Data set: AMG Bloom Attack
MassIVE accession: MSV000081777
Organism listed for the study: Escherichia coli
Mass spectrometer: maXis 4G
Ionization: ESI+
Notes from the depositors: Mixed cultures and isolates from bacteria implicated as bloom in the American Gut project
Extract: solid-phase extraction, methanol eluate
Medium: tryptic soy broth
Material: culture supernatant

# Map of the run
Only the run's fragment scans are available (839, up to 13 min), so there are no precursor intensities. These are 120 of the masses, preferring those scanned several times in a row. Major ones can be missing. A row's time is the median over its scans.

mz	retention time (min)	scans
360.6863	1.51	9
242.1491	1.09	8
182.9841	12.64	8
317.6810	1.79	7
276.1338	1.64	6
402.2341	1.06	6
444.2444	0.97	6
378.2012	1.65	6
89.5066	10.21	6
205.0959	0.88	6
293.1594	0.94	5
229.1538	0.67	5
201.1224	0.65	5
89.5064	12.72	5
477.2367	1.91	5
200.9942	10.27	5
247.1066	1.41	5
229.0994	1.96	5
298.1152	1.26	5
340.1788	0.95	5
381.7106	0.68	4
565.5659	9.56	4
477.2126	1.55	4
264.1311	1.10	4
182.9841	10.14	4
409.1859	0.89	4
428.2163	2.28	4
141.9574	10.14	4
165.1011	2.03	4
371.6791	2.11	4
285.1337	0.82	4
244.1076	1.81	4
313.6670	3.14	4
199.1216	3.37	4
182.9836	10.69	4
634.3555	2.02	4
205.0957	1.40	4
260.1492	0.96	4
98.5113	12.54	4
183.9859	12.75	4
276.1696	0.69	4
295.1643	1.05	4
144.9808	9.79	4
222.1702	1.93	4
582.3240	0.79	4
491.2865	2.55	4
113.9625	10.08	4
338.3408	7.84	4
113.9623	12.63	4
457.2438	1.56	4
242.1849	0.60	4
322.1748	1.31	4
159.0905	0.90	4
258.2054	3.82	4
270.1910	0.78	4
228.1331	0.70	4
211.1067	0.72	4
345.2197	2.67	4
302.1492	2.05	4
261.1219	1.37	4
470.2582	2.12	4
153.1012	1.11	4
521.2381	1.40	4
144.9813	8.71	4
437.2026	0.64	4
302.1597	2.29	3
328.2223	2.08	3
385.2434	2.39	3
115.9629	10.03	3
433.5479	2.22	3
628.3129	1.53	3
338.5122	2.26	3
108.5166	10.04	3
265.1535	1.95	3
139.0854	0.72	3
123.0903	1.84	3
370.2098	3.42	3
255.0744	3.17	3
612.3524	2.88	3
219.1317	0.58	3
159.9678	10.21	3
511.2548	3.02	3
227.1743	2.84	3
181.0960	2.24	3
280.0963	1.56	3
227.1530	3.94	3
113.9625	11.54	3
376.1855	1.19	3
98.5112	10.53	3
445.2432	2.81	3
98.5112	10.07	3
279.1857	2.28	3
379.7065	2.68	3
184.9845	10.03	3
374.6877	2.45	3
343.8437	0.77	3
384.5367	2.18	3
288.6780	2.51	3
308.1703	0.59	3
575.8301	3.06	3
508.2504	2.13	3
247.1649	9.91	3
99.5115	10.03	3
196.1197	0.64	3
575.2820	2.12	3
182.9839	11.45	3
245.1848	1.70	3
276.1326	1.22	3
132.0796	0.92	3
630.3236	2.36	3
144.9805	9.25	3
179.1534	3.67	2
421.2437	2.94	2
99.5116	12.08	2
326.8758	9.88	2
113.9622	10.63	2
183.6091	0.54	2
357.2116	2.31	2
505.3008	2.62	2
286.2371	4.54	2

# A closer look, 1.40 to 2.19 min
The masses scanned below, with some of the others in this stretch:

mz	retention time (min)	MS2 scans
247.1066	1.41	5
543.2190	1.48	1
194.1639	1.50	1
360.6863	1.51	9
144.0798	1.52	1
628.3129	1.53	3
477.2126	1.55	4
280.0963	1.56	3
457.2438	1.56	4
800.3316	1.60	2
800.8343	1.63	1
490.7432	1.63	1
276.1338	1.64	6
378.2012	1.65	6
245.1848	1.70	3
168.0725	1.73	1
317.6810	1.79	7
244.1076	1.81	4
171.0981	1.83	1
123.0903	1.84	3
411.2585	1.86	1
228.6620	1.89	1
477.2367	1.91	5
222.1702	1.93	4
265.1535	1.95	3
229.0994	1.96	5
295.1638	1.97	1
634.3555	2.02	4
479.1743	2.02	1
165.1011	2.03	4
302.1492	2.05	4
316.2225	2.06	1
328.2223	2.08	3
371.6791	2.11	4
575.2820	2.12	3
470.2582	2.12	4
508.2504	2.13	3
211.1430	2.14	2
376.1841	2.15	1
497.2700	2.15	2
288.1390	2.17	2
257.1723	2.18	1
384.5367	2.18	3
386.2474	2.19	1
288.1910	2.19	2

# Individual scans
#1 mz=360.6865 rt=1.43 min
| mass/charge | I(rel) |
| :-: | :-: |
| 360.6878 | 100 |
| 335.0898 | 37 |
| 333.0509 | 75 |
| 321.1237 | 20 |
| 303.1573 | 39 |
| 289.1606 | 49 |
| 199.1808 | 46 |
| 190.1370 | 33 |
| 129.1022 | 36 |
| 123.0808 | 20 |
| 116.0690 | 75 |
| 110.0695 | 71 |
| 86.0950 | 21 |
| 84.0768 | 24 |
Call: Low-mass fragments fit 123.0808 C8H11O+, 116.0690 C5H10NO2+, 86.0950 C5H12N+.

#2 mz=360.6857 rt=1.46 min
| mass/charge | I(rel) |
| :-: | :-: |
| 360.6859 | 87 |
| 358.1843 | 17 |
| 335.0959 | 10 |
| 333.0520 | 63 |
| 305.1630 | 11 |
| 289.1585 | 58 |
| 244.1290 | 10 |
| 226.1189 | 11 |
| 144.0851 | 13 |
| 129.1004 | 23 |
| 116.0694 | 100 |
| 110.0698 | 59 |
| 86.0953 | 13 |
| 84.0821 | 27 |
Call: Low-mass fragments fit 116.0694 C5H10NO2+, 86.0953 C5H12N+.

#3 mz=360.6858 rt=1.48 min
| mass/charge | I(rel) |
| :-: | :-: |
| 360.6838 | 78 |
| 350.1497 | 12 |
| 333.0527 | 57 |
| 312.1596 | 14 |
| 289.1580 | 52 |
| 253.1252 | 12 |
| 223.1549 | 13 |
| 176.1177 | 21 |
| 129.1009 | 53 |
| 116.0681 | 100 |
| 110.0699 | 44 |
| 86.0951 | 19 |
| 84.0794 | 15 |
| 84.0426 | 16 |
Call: Low-mass fragments fit 116.0681 C5H10NO2+, 86.0951 C5H12N+, 84.0794 C5H10N+.

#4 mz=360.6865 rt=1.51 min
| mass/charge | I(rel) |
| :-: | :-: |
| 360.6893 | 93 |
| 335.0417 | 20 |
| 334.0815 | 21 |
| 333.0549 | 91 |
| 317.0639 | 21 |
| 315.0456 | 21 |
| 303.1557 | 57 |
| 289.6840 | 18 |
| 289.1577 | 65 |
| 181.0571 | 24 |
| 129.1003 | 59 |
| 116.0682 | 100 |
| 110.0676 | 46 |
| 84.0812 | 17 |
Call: Low-mass fragments fit 116.0682 C5H10NO2+, 84.0812 C5H10N+.

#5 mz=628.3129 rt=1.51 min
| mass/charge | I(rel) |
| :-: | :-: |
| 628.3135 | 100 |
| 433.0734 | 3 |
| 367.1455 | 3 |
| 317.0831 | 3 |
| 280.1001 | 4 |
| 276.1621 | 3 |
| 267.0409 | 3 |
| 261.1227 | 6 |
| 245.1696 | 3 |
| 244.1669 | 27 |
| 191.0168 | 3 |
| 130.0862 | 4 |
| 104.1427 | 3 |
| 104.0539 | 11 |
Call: C27H46N7O8S+; most likely C27H45N7O8S as [M+H]+. No structure assigned. A better scan would help confirm this. (p = 0.89).
Possible structures for C27H45N7O8S [M+H]+ (probability):
16% CSCCC(NC(=O)C(C)NC(=O)C1CCC(=O)N1)C(=O)NC(C)C(=O)N1CCCC1C(=O)NC(CCCCN)C(=O)O (in silico)
84% something else

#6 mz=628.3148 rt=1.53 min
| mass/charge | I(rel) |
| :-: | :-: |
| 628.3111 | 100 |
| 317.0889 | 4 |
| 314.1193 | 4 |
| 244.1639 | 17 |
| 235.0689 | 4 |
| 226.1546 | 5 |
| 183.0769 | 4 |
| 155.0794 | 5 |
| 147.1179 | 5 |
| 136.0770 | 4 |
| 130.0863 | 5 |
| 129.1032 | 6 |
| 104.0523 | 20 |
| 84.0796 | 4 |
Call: C27H46N7O8S+; most likely C27H45N7O8S as [M+H]+. No structure assigned. A better scan would help confirm this. (p = 0.89).
Possible structures for C27H45N7O8S [M+H]+ (probability):
16% CSCCC(NC(=O)C(C)NC(=O)C1CCC(=O)N1)C(=O)NC(C)C(=O)N1CCCC1C(=O)NC(CCCCN)C(=O)O (in silico)
84% something else

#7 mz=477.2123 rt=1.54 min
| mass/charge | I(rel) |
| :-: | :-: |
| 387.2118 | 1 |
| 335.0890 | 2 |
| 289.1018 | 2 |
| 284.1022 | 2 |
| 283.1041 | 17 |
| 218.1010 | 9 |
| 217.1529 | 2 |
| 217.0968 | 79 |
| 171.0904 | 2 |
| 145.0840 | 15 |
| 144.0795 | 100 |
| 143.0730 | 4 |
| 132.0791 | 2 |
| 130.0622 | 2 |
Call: Peaks explained: 217.0968 C12H13N2O2+, 144.0795 C10H10N+. Tentative composition C26H29N4O5+. (p = 0.67)

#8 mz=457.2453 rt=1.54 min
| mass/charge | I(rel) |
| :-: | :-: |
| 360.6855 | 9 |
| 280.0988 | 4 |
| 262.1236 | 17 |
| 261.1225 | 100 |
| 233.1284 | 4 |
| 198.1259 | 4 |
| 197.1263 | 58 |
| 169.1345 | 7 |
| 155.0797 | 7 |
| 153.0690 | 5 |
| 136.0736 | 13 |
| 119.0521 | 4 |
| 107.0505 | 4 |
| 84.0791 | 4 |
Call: Assigned product ions: 261.1225 C14H17N2O3+, 197.1263 C10H17N2O2+, 155.0797 C7H11N2O2+, 136.0736 C8H10NO+. [M+H]+ of C24H32N4O5; a weak lead is Mabetailiamide, CC(C)C1NC(=O)C2CCCN2C(=O)C(Cc2ccc(O)cc2)NC(=O)C2CCCN2C1=O or something close to it. (p = 0.57)

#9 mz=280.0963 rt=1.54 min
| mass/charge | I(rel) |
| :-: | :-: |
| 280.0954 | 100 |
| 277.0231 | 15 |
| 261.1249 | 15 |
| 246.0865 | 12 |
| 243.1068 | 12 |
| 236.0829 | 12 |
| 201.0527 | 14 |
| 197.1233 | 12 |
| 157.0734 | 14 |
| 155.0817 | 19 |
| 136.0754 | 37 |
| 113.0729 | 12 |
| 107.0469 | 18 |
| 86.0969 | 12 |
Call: Low-mass fragments fit 86.0969 C5H12N+.

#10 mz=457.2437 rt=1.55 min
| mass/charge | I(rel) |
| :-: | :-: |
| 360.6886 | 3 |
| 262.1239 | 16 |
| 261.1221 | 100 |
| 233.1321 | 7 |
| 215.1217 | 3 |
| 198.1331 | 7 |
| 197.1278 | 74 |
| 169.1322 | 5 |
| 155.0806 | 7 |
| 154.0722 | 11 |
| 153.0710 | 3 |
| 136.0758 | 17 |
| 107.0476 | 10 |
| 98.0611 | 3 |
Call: [M+H]+ of C24H32N4O5; a weak lead is Mabetailiamide, CC(C)C1NC(=O)C2CCCN2C(=O)C(Cc2ccc(O)cc2)NC(=O)C2CCCN2C1=O or something close to it. (p = 0.58)

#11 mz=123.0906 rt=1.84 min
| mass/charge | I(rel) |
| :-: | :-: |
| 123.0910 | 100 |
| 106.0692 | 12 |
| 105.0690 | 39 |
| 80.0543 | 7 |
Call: Tentative composition C7H11N2+. A better scan would help confirm this.

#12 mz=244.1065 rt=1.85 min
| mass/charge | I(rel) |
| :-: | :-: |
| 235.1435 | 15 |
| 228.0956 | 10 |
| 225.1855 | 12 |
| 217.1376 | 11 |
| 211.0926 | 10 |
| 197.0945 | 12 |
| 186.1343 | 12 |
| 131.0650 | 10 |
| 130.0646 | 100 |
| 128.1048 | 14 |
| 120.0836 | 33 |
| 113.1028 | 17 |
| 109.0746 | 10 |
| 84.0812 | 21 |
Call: Tentative composition C13H14N3O2+. A better scan would help confirm this. Some main peaks are unassigned, so the spectrum may be mixed.

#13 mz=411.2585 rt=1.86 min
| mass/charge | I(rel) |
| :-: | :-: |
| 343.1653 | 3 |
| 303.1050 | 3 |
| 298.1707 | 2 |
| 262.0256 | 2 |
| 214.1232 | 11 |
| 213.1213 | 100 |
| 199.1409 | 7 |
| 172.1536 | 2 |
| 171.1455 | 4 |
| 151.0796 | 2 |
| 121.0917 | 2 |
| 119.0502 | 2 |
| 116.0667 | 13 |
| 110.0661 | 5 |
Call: Likely CC(C)C(N)C(=O)NC(C(=O)N1CCCC1C(=O)N1CCCC1C(=O)O)C(C)C or a close isomer (C20H34N4O5, [M+H]+). (p = 0.75) Class: Polypeptides.

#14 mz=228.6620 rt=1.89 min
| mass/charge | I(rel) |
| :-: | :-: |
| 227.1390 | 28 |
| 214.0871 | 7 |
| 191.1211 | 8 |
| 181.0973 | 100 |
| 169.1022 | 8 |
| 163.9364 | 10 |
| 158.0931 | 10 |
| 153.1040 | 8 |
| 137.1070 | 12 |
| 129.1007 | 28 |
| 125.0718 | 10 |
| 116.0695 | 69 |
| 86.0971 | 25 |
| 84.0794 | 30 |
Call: No annotation.

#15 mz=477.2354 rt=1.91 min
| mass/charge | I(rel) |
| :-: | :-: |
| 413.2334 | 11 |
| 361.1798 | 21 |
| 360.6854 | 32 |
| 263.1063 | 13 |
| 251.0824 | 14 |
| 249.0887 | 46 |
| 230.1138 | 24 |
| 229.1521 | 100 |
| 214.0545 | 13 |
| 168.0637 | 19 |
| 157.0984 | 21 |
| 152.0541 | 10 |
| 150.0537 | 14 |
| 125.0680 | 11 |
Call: C20H37N4O7S+; most likely C20H36N4O7S as [M+H]+. No structure assigned. A better scan would help confirm this. (p = 0.85).
Possible structures for C20H36N4O7S [M+H]+ (probability):
7% CCC(C)C(NC(=O)C1CCCN1C(=O)C(CCS(C)=O)NC(=O)C(N)C(C)O)C(=O)O (in silico)
3% CC(C)CC(NC(=O)C1CCCN1C(=O)C(CCS(C)=O)NC(=O)C(N)C(C)O)C(=O)O (in silico)
90% something else

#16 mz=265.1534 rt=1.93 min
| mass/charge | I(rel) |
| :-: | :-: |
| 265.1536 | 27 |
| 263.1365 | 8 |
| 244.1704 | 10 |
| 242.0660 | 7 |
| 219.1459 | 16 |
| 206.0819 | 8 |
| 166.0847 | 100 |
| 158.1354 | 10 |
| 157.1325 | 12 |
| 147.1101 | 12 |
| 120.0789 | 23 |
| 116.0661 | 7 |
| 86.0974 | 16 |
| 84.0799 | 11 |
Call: Neutral losses: CH2O2 to 219.1459. C14H21N2O3+; most likely C14H20N2O3 as [M+H]+. No structure assigned. A better scan would help confirm this. (p = 0.76).
Possible structures for C14H20N2O3 [M+H]+ (probability):
15% 2-(5-aminopentanoylamino)-3-phenylpropanoic acid, NCCCCC(=O)NC(Cc1ccccc1)C(=O)O
85% something else

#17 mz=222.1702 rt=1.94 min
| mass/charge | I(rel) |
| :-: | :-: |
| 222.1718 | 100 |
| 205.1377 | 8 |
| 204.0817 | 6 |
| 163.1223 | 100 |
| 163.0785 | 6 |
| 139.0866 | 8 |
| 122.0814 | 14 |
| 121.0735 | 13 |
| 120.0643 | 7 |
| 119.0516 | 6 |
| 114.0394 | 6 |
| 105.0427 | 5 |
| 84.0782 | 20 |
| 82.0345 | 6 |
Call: C11H20N5+; most likely C11H19N5 as [M+H]+. No structure assigned. A better scan would help confirm this. (p = 0.89)

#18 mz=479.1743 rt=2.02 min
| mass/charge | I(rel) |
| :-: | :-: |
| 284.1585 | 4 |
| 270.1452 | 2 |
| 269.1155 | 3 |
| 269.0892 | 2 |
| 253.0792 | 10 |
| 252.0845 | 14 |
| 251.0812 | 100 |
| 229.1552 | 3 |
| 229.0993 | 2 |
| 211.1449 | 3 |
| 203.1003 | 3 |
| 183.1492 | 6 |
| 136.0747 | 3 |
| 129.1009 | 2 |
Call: Tentative composition C20H32N4NaO4S2+. Another ion of the same compound would help confirm this. (p = 0.76)

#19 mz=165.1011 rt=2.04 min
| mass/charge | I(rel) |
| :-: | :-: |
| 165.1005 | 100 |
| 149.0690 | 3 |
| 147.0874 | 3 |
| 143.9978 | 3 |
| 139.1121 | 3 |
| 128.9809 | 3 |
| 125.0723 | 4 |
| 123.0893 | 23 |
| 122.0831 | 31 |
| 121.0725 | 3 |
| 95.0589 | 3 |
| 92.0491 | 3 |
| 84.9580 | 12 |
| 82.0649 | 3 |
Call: Neutral losses: C2H2O to 123.0893. C9H13N2O+; most likely C9H12N2O as [M+H]+. No structure assigned. (p = 0.81)

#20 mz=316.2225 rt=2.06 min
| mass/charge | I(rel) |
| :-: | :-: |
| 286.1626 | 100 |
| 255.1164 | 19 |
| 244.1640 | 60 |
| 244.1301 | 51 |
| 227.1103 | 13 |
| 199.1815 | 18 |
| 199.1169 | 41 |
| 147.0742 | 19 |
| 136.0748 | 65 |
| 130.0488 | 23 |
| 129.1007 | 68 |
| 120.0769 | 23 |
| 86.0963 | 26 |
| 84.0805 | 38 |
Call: C15H30N3O4+; most likely C15H29N3O4 as [M+H]+. No structure assigned. (p = 0.84)

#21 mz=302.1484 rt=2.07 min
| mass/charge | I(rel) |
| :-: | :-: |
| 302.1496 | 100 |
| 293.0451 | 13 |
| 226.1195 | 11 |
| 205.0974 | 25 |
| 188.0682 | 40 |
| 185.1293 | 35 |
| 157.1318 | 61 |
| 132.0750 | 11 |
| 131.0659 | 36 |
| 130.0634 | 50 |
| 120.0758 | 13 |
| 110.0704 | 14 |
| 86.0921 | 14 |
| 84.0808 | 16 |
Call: Tentative composition C16H20N3O3+. A better scan would help confirm this.

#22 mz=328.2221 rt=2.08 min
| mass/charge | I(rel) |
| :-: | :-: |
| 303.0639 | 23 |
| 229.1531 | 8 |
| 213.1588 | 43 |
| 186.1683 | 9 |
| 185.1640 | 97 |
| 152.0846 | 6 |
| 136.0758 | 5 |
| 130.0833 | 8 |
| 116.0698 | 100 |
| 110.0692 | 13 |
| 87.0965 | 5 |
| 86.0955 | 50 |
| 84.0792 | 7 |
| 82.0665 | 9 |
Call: C16H30N3O4+; most likely C16H29N3O4 as [M+H]+. No structure assigned. (p = 0.95). Class: Carboxylic acids and derivatives.
Possible structures for C16H29N3O4 [M+H]+ (probability):
29% Val-Leu-Pro, CC(C)CC(NC(=O)C(N)C(C)C)C(=O)N1CCCC1C(=O)O
14% Val-Ile-Pro, CCC(C)C(NC(=O)C(N)C(C)C)C(=O)N1CCCC1C(=O)O
6% Ile-Val-Pro, CCC(C)C(N)C(=O)NC(C(=O)N1CCCC1C(=O)O)C(C)C
5% Leu-Val-Pro, CC(C)CC(N)C(=O)NC(C(=O)N1CCCC1C(=O)O)C(C)C
46% something else

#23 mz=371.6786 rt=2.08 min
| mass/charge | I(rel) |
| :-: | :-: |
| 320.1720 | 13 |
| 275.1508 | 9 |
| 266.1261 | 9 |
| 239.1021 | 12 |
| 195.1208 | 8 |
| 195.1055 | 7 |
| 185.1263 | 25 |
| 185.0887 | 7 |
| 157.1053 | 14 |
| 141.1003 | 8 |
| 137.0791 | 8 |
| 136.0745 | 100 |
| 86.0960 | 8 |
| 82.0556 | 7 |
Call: Low-mass fragments fit 86.0960 C5H12N+.

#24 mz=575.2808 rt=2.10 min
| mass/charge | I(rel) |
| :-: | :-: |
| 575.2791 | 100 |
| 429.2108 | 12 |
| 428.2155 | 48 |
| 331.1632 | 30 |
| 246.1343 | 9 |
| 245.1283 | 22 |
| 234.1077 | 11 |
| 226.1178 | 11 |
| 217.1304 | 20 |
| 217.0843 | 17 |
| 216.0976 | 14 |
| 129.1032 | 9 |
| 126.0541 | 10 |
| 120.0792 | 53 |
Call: Likely NC(=O)CCC(NC(=O)C1CCCN1C(=O)C1CCCN1C(=O)C(N)Cc1ccccc1)C(=O)NC(CO)C(=O)O or a close isomer (C27H38N6O8, [M+H]+). (p = 0.73)

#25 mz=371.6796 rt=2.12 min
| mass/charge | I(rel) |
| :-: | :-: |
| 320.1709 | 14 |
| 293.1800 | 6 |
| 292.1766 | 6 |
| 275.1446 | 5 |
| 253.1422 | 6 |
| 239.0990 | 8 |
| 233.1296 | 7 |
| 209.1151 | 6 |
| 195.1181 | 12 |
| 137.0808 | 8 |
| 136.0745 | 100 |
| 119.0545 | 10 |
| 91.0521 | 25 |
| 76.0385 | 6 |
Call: Low-mass fragments fit 76.0385 C2H6NO2+.

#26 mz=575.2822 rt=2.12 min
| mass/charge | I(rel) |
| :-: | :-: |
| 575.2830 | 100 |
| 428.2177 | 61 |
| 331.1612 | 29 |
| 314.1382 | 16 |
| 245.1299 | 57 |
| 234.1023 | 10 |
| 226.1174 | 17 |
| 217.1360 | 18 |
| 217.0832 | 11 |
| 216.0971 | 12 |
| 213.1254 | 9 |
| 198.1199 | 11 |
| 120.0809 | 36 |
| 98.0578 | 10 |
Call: Assigned ions: 245.1299 C19H17+, 226.1174 C10H16N3O3+, 120.0809 C8H10N+. Likely NC(=O)CCC(NC(=O)C1CCCN1C(=O)C1CCCN1C(=O)C(N)Cc1ccccc1)C(=O)NC(CO)C(=O)O or a close isomer (C27H38N6O8, [M+H]+). (p = 0.73)

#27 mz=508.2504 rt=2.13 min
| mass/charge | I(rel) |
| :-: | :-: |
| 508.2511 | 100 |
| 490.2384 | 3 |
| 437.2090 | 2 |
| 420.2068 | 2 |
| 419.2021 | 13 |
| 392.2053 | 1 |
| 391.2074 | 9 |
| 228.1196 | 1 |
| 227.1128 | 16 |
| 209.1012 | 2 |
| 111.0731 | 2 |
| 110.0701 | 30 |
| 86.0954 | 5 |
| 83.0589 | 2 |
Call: C22H34N7O7+; most likely C22H33N7O7 as [M+H]+. No structure assigned. (p = 0.89).
Possible structures for C22H33N7O7 [M+H]+ (probability):
12% CC(C)CC(NC(=O)CNC(=O)C1CCC(=O)N1)C(=O)NC(Cc1cnc[nH]1)C(=O)NC(C)C(=O)O (in silico)
7% CCC(C)C(NC(=O)CNC(=O)C1CCC(=O)N1)C(=O)NC(Cc1cnc[nH]1)C(=O)NC(C)C(=O)O (in silico)
81% something else

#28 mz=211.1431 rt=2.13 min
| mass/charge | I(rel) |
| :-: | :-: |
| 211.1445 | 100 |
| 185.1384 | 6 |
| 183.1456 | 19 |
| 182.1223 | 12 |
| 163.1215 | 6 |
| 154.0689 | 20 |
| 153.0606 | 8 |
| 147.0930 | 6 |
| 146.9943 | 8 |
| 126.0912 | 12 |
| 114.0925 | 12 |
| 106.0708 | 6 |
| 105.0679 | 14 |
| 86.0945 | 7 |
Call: Neutral losses: CO to 183.1456. The ion is C11H19N2O2+. A better scan would help confirm this.

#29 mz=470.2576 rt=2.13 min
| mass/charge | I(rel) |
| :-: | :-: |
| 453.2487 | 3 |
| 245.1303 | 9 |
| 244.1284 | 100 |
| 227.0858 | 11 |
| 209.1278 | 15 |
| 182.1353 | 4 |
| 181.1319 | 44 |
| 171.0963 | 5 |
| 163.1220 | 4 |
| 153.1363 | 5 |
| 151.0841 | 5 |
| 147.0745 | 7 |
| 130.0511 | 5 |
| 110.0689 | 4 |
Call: Tentative composition C21H36N5O7+. Another ion of the same compound would help confirm this. (p = 0.64)

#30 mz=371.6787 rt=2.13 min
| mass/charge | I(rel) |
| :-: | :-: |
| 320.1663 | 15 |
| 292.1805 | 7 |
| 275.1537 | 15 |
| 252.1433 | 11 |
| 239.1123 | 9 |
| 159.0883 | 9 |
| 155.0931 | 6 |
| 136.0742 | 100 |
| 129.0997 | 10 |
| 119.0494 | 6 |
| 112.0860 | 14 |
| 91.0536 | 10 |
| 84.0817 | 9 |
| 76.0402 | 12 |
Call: Low-mass fragments fit 84.0817 C5H10N+, 76.0402 C2H6NO2+.

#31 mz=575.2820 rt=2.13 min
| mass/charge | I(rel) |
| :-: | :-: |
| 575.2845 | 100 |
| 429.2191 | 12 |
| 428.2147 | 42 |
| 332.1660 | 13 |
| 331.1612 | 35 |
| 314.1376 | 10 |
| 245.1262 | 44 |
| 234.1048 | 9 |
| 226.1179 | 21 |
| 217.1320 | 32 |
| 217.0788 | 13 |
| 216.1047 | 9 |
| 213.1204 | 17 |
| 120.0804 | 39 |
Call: Likely NC(=O)CCC(NC(=O)C1CCCN1C(=O)C1CCCN1C(=O)C(N)Cc1ccccc1)C(=O)NC(CO)C(=O)O or a close isomer (C27H38N6O8, [M+H]+). (p = 0.73) Class: Polypeptides.

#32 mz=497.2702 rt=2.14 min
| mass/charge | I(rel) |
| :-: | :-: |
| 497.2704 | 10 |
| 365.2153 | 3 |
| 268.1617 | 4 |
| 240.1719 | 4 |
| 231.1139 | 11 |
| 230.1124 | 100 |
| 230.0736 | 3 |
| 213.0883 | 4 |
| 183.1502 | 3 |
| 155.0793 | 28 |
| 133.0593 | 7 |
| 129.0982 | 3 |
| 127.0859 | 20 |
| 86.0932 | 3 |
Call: [M+H]+ of C22H36N6O7; a weak lead is CCC(C)C(NC(=O)C1CCCN1C(=O)CN)C(=O)N1CCCC1C(=O)NC(CC(N)=O)C(=O)O or something close to it. (p = 0.52)

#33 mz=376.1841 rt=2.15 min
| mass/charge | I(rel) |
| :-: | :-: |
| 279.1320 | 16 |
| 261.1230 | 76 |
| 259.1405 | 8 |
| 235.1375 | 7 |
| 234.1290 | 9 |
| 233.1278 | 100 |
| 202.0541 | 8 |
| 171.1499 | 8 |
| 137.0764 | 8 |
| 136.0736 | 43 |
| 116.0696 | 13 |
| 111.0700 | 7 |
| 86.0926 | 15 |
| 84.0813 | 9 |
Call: [M+H]+ of C19H25N3O5; a weak lead is Pro-Tyr-Pro, O=C(NC(Cc1ccc(O)cc1)C(=O)N1CCCC1C(=O)O)C1CCCN1 or something close to it. (p = 0.70)

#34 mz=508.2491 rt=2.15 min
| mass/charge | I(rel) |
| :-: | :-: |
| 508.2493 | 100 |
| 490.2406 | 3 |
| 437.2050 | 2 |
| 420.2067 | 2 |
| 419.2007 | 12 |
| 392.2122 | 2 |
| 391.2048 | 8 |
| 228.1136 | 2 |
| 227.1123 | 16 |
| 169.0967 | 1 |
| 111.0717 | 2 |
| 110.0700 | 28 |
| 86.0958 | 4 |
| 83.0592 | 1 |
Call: Assigned ions: 419.2007 C19H27N6O5+, 110.0700 C5H8N3+. C22H34N7O7+; most likely C22H33N7O7 as [M+H]+. No structure assigned. (p = 0.89).
Possible structures for C22H33N7O7 [M+H]+ (probability):
12% CC(C)CC(NC(=O)CNC(=O)C1CCC(=O)N1)C(=O)NC(Cc1cnc[nH]1)C(=O)NC(C)C(=O)O (in silico)
7% CCC(C)C(NC(=O)CNC(=O)C1CCC(=O)N1)C(=O)NC(Cc1cnc[nH]1)C(=O)NC(C)C(=O)O (in silico)
81% something else

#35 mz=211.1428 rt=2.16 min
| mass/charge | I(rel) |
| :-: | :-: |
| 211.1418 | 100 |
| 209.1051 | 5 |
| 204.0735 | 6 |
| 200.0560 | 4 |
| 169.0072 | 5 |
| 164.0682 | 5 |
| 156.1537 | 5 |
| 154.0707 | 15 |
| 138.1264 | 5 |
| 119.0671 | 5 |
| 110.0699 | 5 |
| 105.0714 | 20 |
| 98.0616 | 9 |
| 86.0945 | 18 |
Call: The ion is C11H19N2O2+. A better scan would help confirm this.

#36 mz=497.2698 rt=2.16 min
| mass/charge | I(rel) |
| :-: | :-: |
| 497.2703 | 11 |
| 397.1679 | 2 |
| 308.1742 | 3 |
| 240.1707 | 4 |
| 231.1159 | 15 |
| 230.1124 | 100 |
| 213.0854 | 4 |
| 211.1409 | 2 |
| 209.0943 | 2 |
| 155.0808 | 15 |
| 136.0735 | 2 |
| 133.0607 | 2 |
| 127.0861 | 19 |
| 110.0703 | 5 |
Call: [M+H]+ of C22H36N6O7; a weak lead is CCC(C)C(NC(=O)C1CCCN1C(=O)CN)C(=O)N1CCCC1C(=O)NC(CC(N)=O)C(=O)O or something close to it. (p = 0.52) Class: Polypeptides.

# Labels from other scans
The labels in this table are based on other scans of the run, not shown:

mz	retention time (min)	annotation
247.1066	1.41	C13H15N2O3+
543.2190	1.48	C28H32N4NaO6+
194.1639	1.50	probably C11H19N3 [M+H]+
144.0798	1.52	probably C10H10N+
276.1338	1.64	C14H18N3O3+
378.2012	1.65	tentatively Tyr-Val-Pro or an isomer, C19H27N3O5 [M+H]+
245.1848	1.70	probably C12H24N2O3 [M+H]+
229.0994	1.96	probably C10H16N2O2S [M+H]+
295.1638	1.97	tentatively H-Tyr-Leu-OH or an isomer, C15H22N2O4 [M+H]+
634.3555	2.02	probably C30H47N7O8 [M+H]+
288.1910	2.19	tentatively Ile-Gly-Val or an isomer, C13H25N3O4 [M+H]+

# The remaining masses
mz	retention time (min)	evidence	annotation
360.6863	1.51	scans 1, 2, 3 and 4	unknown
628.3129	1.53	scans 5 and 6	probably C27H45N7O8S [M+H]+
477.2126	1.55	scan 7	tentatively C26H29N4O5+
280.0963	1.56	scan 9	unknown
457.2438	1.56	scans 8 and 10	tentatively Mabetailiamide or an isomer, C24H32N4O5 [M+H]+
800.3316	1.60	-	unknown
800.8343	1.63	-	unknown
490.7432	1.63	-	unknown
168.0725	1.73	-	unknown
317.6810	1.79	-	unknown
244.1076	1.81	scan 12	tentatively C13H14N3O2+ (the spectrum may be mixed)
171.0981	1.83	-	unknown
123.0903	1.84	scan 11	tentatively C7H11N2+
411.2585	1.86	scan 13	likely CC(C)C(N)C(=O)NC(C(=O)N1CCCC1C(=O)N1CCCC1C(=O)O)C(C)C or an isomer, C20H34N4O5 [M+H]+
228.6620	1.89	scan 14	unknown
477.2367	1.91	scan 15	probably C20H36N4O7S [M+H]+
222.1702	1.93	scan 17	probably C11H19N5 [M+H]+
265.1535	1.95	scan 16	probably C14H20N2O3 [M+H]+
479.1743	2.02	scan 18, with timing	probably [2M+Na]+ of the molecule that gives 229.0994 (C10H16N2O2S)
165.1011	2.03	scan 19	probably C9H12N2O [M+H]+
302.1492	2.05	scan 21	tentatively C16H20N3O3+
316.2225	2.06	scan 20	probably C15H29N3O4 [M+H]+
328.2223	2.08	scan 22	probably C16H29N3O4 [M+H]+
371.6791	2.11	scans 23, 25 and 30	unknown
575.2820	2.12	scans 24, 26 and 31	likely NC(=O)CCC(NC(=O)C1CCCN1C(=O)C1CCCN1C(=O)C(N)Cc1ccccc1)C(=O)NC(CO)C(=O)O or an isomer, C27H38N6O8 [M+H]+
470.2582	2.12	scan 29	tentatively C21H36N5O7+
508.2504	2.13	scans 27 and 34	probably C22H33N7O7 [M+H]+
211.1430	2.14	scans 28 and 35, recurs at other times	probably C11H19N2O2+ (perhaps background, or a peak's tail)
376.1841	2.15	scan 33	tentatively Pro-Tyr-Pro or an isomer, C19H25N3O5 [M+H]+
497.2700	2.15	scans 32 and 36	tentatively CCC(C)C(NC(=O)C1CCCN1C(=O)CN)C(=O)N1CCCC1C(=O)NC(CC(N)=O)C(=O)O or an isomer, C22H36N6O7 [M+H]+
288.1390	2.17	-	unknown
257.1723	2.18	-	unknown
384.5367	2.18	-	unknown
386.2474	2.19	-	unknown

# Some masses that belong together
- At 1.96 min, 2 masses probably come from one molecule, C10H16N2O2S: 229.0994 [M+H]+ and 479.1743 [2M+Na]+.